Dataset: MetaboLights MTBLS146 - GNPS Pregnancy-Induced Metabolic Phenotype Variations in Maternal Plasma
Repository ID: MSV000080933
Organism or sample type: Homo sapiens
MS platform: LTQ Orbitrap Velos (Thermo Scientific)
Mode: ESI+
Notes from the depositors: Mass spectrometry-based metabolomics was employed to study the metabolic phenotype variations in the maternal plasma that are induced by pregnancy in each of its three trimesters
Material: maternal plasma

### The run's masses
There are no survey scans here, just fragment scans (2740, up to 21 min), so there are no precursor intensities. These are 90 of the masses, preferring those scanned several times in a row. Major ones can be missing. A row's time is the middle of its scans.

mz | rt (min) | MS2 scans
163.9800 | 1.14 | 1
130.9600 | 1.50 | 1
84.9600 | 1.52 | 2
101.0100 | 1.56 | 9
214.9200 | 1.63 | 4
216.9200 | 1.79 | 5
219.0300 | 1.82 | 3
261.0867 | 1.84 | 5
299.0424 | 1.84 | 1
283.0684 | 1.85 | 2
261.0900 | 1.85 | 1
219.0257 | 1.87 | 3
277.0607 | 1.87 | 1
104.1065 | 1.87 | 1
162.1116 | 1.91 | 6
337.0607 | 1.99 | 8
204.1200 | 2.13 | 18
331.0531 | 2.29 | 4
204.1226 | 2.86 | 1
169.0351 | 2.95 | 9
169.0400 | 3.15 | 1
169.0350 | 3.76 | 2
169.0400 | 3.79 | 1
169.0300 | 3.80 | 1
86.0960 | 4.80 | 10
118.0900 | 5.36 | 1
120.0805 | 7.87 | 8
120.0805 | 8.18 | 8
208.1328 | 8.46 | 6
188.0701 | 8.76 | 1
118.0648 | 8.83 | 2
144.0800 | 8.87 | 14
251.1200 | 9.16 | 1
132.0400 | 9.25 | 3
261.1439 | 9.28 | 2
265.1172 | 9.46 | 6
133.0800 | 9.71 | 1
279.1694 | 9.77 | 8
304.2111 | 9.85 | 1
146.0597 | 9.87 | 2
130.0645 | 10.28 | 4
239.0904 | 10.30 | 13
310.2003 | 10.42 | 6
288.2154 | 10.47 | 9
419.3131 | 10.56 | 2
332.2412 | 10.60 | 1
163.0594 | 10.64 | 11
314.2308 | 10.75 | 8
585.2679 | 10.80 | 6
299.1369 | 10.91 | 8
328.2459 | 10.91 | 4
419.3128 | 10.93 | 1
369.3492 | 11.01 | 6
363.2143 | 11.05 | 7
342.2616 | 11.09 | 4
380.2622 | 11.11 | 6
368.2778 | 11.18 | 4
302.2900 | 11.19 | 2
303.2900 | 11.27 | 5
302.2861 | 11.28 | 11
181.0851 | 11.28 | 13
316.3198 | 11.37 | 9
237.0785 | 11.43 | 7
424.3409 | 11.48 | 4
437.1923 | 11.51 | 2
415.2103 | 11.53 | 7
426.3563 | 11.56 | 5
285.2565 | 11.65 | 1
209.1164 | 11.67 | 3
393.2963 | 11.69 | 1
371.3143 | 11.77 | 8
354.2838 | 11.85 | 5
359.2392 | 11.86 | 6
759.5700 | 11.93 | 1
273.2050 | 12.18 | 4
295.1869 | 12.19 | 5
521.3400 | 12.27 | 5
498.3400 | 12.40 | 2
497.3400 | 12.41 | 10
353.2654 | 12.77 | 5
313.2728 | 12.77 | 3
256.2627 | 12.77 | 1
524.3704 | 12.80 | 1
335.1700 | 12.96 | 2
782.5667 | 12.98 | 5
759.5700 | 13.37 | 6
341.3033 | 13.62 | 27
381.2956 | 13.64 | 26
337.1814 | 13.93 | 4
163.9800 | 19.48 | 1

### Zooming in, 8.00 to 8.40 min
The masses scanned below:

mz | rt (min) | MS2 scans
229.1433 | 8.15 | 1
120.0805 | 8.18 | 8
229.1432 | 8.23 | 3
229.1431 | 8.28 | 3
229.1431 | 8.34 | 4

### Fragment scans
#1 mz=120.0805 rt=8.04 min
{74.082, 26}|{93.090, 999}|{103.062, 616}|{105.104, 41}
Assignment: The ion is C8H10N+. This scan alone may not settle the call. Much of the strong signal is not assigned to this ion.

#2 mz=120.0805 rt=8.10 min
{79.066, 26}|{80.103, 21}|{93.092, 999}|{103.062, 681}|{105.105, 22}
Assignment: The ion is C8H10N+. This scan alone may not settle the call. Much of the strong signal is not assigned to this ion.

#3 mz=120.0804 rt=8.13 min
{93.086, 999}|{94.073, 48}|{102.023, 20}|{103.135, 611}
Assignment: Best ion formula, uncertain: C8H10N+. This scan alone may not settle the call. Much of the strong signal is not assigned to this ion.

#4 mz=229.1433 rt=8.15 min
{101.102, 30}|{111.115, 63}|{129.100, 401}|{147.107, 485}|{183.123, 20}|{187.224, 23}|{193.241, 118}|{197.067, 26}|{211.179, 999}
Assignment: Best ion formula, uncertain: C12H21O4+. This scan alone may not settle the call. Much of the strong signal is not assigned to this ion.

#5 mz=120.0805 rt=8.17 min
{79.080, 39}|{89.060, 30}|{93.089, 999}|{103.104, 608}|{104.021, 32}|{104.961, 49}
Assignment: Best ion formula, uncertain: C8H10N+. This scan alone may not settle the call. Much of the strong signal is not assigned to this ion.

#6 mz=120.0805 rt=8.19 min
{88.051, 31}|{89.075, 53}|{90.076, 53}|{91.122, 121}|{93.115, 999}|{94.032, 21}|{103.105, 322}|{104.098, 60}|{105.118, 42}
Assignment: Best ion formula, uncertain: C8H10N+. This scan alone may not settle the call. Much of the strong signal is not assigned to this ion.

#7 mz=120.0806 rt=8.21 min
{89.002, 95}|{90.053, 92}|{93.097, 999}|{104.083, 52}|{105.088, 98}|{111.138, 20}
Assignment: Best ion formula, uncertain: C8H10N+. This scan alone may not settle the call. Much of the strong signal is not assigned to this ion.

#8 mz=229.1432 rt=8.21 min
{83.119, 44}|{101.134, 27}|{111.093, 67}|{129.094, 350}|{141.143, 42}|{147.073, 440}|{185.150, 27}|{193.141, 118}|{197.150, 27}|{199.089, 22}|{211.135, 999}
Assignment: Best ion formula, uncertain: C12H21O4+. This scan alone may not settle the call.

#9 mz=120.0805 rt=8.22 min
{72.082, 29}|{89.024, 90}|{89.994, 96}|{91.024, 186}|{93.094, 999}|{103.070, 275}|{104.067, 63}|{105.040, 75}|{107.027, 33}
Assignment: Best ion formula, uncertain: C8H10N+. This scan alone may not settle the call. Much of the strong signal is not assigned to this ion.

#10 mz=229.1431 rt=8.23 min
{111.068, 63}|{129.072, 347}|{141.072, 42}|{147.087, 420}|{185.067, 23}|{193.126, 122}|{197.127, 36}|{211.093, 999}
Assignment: The ion is C12H21O4+. This scan alone may not settle the call. Much of the strong signal is not assigned to this ion.

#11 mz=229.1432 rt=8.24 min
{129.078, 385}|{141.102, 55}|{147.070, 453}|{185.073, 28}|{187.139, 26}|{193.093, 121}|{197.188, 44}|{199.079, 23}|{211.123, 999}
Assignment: The ion is C12H21O4+. This scan alone may not settle the call. Much of the strong signal is not assigned to this ion.

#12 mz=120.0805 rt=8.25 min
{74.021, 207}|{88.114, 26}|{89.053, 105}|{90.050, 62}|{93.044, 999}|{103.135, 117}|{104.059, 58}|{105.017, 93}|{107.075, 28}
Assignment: Best ion formula, uncertain: C8H10N+. This scan alone may not settle the call. Much of the strong signal is not assigned to this ion.

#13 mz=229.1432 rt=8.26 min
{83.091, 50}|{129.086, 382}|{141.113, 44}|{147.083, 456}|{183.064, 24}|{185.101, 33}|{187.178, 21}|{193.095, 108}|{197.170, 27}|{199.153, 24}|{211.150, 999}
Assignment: Best ion formula, uncertain: C12H21O4+. This scan alone may not settle the call. Much of the strong signal is not assigned to this ion.

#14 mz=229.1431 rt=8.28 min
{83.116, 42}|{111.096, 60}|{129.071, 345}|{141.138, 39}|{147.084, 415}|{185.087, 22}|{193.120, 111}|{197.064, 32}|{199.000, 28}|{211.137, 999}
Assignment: Best ion formula, uncertain: C12H21O4+. This scan alone may not settle the call. Much of the strong signal is not assigned to this ion.

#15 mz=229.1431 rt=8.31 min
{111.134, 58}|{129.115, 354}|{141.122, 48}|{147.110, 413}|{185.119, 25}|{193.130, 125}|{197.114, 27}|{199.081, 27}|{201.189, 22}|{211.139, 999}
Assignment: The ion is C12H21O4+. This scan alone may not settle the call. Much of the strong signal is not assigned to this ion.

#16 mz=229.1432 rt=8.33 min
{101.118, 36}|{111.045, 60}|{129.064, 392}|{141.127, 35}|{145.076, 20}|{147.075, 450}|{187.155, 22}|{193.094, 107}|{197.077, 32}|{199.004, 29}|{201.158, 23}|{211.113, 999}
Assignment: Best ion formula, uncertain: C12H21O4+. This scan alone may not settle the call. Much of the strong signal is not assigned to this ion.

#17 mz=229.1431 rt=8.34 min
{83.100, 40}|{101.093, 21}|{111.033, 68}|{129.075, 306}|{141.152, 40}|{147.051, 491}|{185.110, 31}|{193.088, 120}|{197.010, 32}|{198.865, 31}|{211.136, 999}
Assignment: Best ion formula, uncertain: C12H21O4+. This scan alone may not settle the call.

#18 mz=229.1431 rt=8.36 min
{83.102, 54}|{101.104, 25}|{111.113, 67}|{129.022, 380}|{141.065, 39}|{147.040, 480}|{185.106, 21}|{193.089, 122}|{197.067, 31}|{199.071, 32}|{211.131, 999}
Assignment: Likely formula C12H20O4 ([M+H]+, ion C12H21O4+). This scan alone may not settle the call. (p = 0.72).
Peaks:
  211.131: C12H19O3+ (H2O lost)

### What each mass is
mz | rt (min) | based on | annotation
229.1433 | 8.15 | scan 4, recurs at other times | tentatively C12H21O4+ (the spectrum may be mixed) (perhaps background, or a peak's tail)
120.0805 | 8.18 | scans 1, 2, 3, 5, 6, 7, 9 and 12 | probably C8H10N+ (the spectrum may be mixed)
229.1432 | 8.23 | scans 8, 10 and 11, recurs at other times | tentatively C12H21O4+ (perhaps background, or a peak's tail)
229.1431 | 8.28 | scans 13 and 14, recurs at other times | tentatively C12H21O4+ (the spectrum may be mixed) (perhaps background, or a peak's tail)
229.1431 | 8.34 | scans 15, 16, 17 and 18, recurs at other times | probably C12H20O4 [M+H]+ (perhaps background, or a peak's tail)